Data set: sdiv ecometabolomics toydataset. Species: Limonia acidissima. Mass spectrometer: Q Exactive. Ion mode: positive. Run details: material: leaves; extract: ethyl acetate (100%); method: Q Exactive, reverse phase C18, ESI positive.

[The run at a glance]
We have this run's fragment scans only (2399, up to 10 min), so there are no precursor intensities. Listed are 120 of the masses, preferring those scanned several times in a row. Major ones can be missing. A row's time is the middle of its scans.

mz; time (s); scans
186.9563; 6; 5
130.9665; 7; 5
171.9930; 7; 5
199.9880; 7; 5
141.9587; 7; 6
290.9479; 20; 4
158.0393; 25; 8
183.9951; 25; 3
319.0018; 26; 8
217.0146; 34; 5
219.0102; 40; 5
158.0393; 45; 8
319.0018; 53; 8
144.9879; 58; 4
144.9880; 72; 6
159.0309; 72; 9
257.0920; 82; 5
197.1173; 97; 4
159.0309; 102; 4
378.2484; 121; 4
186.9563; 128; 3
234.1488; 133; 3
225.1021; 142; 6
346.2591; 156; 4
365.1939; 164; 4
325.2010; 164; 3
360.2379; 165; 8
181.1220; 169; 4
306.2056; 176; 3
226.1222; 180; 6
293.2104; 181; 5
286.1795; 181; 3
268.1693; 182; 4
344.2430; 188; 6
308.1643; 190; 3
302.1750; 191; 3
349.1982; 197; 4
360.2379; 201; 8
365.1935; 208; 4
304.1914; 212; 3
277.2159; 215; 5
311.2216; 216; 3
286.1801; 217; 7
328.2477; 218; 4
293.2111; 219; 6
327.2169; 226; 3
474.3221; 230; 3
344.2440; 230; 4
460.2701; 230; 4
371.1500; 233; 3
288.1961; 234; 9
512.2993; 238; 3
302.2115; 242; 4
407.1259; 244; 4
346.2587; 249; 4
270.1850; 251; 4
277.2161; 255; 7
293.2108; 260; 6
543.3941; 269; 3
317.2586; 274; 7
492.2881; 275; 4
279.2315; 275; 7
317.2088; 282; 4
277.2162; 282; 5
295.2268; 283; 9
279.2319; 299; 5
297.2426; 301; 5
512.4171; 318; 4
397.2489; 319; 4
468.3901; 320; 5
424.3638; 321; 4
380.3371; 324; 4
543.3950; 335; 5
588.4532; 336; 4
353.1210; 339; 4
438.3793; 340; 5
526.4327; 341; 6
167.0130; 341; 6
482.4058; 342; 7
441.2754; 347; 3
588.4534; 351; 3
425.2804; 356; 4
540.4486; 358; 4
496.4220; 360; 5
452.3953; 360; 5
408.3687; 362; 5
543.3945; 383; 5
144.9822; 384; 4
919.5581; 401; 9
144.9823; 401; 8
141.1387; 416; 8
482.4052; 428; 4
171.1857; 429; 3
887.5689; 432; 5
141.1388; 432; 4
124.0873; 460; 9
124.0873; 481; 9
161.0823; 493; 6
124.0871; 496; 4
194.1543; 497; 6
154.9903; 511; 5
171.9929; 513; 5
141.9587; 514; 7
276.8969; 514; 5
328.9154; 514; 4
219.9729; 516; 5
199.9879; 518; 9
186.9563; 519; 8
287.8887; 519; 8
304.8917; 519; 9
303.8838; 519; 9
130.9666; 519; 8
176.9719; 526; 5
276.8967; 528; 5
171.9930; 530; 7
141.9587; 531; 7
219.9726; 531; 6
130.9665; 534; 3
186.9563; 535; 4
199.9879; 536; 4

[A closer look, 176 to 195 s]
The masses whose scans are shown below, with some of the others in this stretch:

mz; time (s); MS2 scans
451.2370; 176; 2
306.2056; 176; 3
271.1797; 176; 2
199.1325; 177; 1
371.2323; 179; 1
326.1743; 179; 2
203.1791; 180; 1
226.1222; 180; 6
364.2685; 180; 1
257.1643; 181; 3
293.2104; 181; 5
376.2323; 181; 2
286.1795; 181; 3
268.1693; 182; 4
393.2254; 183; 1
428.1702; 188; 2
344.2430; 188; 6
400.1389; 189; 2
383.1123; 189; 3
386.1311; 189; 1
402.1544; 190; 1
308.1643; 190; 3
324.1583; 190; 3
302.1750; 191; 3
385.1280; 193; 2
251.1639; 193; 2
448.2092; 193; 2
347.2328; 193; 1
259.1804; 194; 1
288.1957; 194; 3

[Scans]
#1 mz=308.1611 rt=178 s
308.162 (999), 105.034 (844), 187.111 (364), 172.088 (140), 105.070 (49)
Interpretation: Likely formula C18H23NO2 ([M+Na]+, ion C18H23NNaO2+). This ion alone may not settle the call. Estimated probability 0.78.
Annotated peaks: 105.034 = C7H5O+ | 105.070 = C8H9+ | 172.088 = C12H12O+• | 187.111 = C13H15O+ | 308.162 = C18H23NNaO2+ precursor

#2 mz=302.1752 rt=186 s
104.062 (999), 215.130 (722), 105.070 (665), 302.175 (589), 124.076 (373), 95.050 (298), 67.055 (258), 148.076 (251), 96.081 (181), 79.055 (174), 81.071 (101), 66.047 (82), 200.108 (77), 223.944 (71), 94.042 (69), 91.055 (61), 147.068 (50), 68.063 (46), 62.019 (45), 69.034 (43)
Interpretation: Likely formula C18H23NO3 ([M+H]+, ion C18H24NO3+). Estimated probability 0.84.
Annotated peaks: 67.055 = C5H7+ | 69.034 = C4H5O+ | 79.055 = C6H7+ | 81.071 = C6H9+ | 91.055 = C7H7+ | 95.050 = C6H7O+ | 96.081 = C6H10N+ | 104.062 = C8H8+• | 105.070 = C8H9+ | 124.076 = C7H10NO+ | 148.076 = C9H10NO+ | 200.108 = C13H14NO+ | 215.130 = C14H17NO+• | 302.175 = C18H24NO3+ precursor

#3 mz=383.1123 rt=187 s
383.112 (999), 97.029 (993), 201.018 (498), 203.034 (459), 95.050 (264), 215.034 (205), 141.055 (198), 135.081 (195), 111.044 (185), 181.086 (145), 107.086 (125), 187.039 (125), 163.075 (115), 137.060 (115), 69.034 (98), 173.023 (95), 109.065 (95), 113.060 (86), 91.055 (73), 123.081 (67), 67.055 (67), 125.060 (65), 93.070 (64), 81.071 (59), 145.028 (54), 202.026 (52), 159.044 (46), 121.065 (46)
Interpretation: Likely formula C21H18O7 ([M+H]+, ion C21H19O7+). Estimated probability 0.94.
Annotated peaks: 67.055 = C5H7+ | 69.034 = C4H5O+ | 81.071 = C6H9+ | 91.055 = C7H7+ | 93.070 = C7H9+ | 95.050 = C6H7O+ | 97.029 = C5H5O2+ | 107.086 = C8H11+ | 109.065 = C7H9O+ | 111.044 = C6H7O2+ | 113.060 = C6H9O2+ | 121.065 = C8H9O+ | 123.081 = C8H11O+ | 125.060 = C7H9O2+ | 135.081 = C9H11O+ | 137.060 = C8H9O2+ | 141.055 = C7H9O3+ | 145.028 = C9H5O2+ | 159.044 = C10H7O2+ | 163.075 = C10H11O2+ | 181.086 = C10H13O3+ | 187.039 = C11H7O3+ | 203.034 = C11H7O4+ | 215.034 = C12H7O4+ | 383.112 = C21H19O7+ precursor

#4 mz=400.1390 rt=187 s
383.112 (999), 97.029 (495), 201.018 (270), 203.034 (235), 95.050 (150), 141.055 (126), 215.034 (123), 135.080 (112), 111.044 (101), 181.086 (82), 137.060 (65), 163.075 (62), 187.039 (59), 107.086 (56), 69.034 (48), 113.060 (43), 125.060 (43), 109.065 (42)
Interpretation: Comes out with scan 3, and together they fit one molecule, C21H18O7, as [M+H]+ there and [M+NH4]+ here. Tentatively CC1=CC(CC2(C)OC2COc2c3ccoc3cc3oc(=O)ccc23)OC1=O or a related isomer (C21H18O7, [M+NH4]+). Estimated probability 0.50. Likely class: Coumarins and derivatives.
Annotated peaks: 69.034 = C4H5O+ | 95.050 = C6H7O+ | 97.029 = C5H5O2+ | 107.086 = C8H11+ | 109.065 = C7H9O+ | 111.044 = C6H7O2+ | 113.060 = C6H9O2+ | 125.060 = C7H9O2+ | 135.080 = C9H11O+ | 137.060 = C8H9O2+ | 141.055 = C7H9O3+ | 163.075 = C10H11O2+ | 181.086 = C10H13O3+ | 187.039 = C11H7O3+ | 203.034 = C11H7O4+ | 215.034 = C12H7O4+ | 383.112 = C21H19O7+
Chance of each structure for C21H18O7 [M+NH4]+: CC1=CC(CC2(C)OC2COc2c3ccoc3cc3oc(=O)ccc23)OC1=O 13% | CC1=CC(CC2(C)OC2COc2c3occc3cc3ccc(=O)oc23)OC1=O 10% | something else 77%

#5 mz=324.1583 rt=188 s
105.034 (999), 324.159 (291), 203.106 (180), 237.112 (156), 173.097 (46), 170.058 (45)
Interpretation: Appears at about the same time as scan 2, and together they fit one molecule, C18H23NO3, as [M+H]+ there and [M+Na]+ here. Going by this scan only: The ion is C20H22NO3+. Estimated probability 0.93.
Annotated peaks: 105.034 = C7H5O+ | 173.097 = C12H13O+ | 203.106 = C13H15O2+ | 324.159 = C20H22NO3+ precursor

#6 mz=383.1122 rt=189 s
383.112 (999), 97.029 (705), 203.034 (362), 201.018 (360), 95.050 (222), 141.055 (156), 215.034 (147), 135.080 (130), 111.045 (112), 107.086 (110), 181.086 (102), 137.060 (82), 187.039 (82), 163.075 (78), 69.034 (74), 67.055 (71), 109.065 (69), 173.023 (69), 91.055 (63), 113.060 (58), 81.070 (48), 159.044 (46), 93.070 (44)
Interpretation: Appears at about the same time as scan 4, and together they fit one molecule, C21H18O7, as [M+NH4]+ there and [M+H]+ here. The ion is then C21H19O7+.
Annotated peaks: 67.055 = C5H7+ | 69.034 = C4H5O+ | 81.070 = C6H9+ | 91.055 = C7H7+ | 93.070 = C7H9+ | 95.050 = C6H7O+ | 97.029 = C5H5O2+ | 107.086 = C8H11+ | 109.065 = C7H9O+ | 111.045 = C6H7O2+ | 113.060 = C6H9O2+ | 135.080 = C9H11O+ | 137.060 = C8H9O2+ | 141.055 = C7H9O3+ | 159.044 = C10H7O2+ | 163.075 = C10H11O2+ | 181.086 = C10H13O3+ | 187.039 = C11H7O3+ | 203.034 = C11H7O4+ | 215.034 = C12H7O4+ | 383.112 = C21H19O7+ precursor

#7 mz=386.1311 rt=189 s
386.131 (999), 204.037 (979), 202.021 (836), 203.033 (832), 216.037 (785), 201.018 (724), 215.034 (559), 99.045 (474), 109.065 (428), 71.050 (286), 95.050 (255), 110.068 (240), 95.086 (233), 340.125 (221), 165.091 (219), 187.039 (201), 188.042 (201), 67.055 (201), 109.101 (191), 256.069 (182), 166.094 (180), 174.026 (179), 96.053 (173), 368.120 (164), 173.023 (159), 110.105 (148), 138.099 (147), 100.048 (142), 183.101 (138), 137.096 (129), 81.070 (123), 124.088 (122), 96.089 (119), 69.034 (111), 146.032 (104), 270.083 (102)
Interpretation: Likely formula C21H20O7 ([M+H]+, ion C21H21O7+). What was isolated is the M+1 isotope of that ion. Estimated probability 0.71.

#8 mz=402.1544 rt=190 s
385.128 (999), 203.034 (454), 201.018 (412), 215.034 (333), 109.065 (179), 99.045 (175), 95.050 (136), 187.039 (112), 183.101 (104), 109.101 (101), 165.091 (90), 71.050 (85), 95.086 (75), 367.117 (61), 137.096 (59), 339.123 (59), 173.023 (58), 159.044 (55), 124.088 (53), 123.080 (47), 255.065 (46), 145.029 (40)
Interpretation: Likely formula C21H20O7 ([M+NH4]+, ion C21H24NO7+). Estimated probability 1.00. Likely class: Coumarins and derivatives.
Annotated peaks: 71.050 = C4H7O+ | 95.050 = C6H7O+ | 95.086 = C7H11+ | 99.045 = C5H7O2+ | 109.065 = C7H9O+ | 109.101 = C8H13+ | 123.080 = C8H11O+ | 137.096 = C9H13O+ | 145.029 = C9H5O2+ | 159.044 = C10H7O2+ | 165.091 = C10H13O2+ | 183.101 = C10H15O3+ | 187.039 = C11H7O3+ | 203.034 = C11H7O4+ | 215.034 = C12H7O4+ | 255.065 = C15H11O4+ | 339.123 = C20H19O5+ | 367.117 = C21H19O6+ | 385.128 = C21H21O7+

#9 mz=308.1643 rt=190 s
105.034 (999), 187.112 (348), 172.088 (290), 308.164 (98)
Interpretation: The ion is C20H22NO2+. Estimated probability 1.00.
Annotated peaks: 105.034 = C7H5O+ | 172.088 = C12H12O+• | 187.112 = C13H15O+ | 308.164 = C20H22NO2+ precursor

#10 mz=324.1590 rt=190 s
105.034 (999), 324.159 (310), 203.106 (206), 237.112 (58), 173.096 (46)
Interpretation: Appears at about the same time as scan 2, and together they fit one molecule, C18H23NO3, as [M+H]+ there and [M+Na]+ here. From this scan alone: The ion is C20H22NO3+. Estimated probability 0.93.
Annotated peaks: 105.034 = C7H5O+ | 173.096 = C12H13O+ | 203.106 = C13H15O2+ | 324.159 = C20H22NO3+ precursor

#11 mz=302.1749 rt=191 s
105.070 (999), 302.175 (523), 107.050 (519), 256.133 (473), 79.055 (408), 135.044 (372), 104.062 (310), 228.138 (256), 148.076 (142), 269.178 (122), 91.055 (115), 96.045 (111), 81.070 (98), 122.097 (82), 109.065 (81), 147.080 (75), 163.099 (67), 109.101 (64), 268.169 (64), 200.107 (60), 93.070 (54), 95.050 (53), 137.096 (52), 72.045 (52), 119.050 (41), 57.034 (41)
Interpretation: The ion is C18H24NO3+. Estimated probability 1.00.
Annotated peaks: 57.034 = C3H5O+ | 72.045 = C3H6NO+ | 79.055 = C6H7+ | 81.070 = C6H9+ | 91.055 = C7H7+ | 93.070 = C7H9+ | 95.050 = C6H7O+ | 96.045 = C5H6NO+ | 104.062 = C8H8+• | 105.070 = C8H9+ | 107.050 = C7H7O+ | 109.065 = C7H9O+ | 109.101 = C8H13+ | 119.050 = C8H7O+ | 122.097 = C8H12N+ | 135.044 = C8H7O2+ | 137.096 = C9H13O+ | 147.080 = C10H11O+ | 148.076 = C9H10NO+ | 200.107 = C13H14NO+ | 228.138 = C15H18NO+ | 256.133 = C16H18NO2+ | 302.175 = C18H24NO3+ precursor

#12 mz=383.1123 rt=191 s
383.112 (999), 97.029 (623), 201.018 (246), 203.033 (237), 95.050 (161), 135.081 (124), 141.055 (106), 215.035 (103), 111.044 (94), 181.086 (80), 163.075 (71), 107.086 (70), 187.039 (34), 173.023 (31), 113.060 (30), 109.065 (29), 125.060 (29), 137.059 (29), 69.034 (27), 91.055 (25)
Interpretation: Appears at about the same time as scan 4, and together they fit one molecule, C21H18O7, as [M+NH4]+ there and [M+H]+ here. The ion is then C21H19O7+.
Annotated peaks: 69.034 = C4H5O+ | 91.055 = C7H7+ | 95.050 = C6H7O+ | 97.029 = C5H5O2+ | 107.086 = C8H11+ | 109.065 = C7H9O+ | 111.044 = C6H7O2+ | 113.060 = C6H9O2+ | 125.060 = C7H9O2+ | 135.081 = C9H11O+ | 137.059 = C8H9O2+ | 141.055 = C7H9O3+ | 163.075 = C10H11O2+ | 181.086 = C10H13O3+ | 187.039 = C11H7O3+ | 203.033 = C11H7O4+ | 215.035 = C12H7O4+ | 383.112 = C21H19O7+ precursor

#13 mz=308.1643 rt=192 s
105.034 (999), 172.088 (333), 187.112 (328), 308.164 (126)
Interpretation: The ion is C20H22NO2+. Estimated probability 1.00.
Annotated peaks: 105.034 = C7H5O+ | 172.088 = C12H12O+• | 187.112 = C13H15O+ | 308.164 = C20H22NO2+ precursor

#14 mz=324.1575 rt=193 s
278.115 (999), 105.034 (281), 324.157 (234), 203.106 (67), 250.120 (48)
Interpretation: Appears at about the same time as scan 2, and the two masses fit one molecule, C18H23NO3, as [M+H]+ there and [M+Na]+ here. From this scan alone: Ion formula probably C20H22NO3+. This scan alone may not settle the call.

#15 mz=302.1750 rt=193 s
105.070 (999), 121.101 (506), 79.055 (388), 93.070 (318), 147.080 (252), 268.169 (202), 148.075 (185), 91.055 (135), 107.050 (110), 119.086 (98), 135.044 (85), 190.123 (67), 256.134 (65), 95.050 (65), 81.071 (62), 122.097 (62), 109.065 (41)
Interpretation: The ion is C18H24NO3+. Estimated probability 1.00.
Annotated peaks: 79.055 = C6H7+ | 81.071 = C6H9+ | 91.055 = C7H7+ | 93.070 = C7H9+ | 95.050 = C6H7O+ | 105.070 = C8H9+ | 107.050 = C7H7O+ | 109.065 = C7H9O+ | 119.086 = C9H11+ | 121.101 = C9H13+ | 122.097 = C8H12N+ | 135.044 = C8H7O2+ | 147.080 = C10H11O+ | 148.075 = C9H10NO+ | 190.123 = C12H16NO+ | 256.134 = C16H18NO2+

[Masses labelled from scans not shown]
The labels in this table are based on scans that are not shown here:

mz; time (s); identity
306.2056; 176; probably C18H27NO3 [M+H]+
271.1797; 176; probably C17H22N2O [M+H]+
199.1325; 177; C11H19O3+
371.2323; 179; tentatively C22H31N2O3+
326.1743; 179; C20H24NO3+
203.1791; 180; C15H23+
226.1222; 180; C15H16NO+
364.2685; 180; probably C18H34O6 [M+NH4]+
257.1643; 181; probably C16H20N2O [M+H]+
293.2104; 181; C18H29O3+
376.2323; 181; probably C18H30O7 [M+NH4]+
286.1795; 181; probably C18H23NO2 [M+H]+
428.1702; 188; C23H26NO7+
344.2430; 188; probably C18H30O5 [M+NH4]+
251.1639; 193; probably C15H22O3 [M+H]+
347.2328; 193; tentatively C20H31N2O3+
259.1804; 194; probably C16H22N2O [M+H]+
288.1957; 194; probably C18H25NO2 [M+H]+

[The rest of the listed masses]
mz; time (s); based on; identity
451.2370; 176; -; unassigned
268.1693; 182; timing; probably [M+H-H2O]+ of the molecule that gives 286.1795 (C18H23NO2)
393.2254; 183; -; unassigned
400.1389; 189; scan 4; tentatively CC1=CC(CC2(C)OC2COc2c3ccoc3cc3oc(=O)ccc23)OC1=O or an isomer, C21H18O7 [M+NH4]+
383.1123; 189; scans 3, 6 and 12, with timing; probably [M+H]+ of the molecule that gives 400.1389 (C21H18O7)
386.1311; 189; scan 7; perhaps an isotope peak of C21H21O7+
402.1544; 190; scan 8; probably C21H20O7 [M+NH4]+
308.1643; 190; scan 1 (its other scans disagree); probably C18H23NO2 [M+Na]+
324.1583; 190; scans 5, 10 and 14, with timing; C20H22NO3+, though it may just be [M+Na]+ of the molecule that gives 302.1750 (C18H23NO3)
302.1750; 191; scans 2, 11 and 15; probably C18H23NO3 [M+H]+
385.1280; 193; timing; probably [M+H]+ of the molecule that gives 402.1544 (C21H20O7)
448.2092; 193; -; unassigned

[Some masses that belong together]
- At 181 s, 2 masses probably come from one molecule, C18H23NO2: 286.1795 [M+H]+ and 268.1693 [M+H-H2O]+.
- At 189 s, 2 masses probably come from one molecule, tentatively CC1=CC(CC2(C)OC2COc2c3ccoc3cc3oc(=O)ccc23)OC1=O or an isomer (C21H18O7): 400.1389 [M+NH4]+ and 383.1123 [M+H]+.
- At 190 s, 2 masses probably come from one molecule, C21H20O7: 402.1544 [M+NH4]+ and 385.1280 [M+H]+.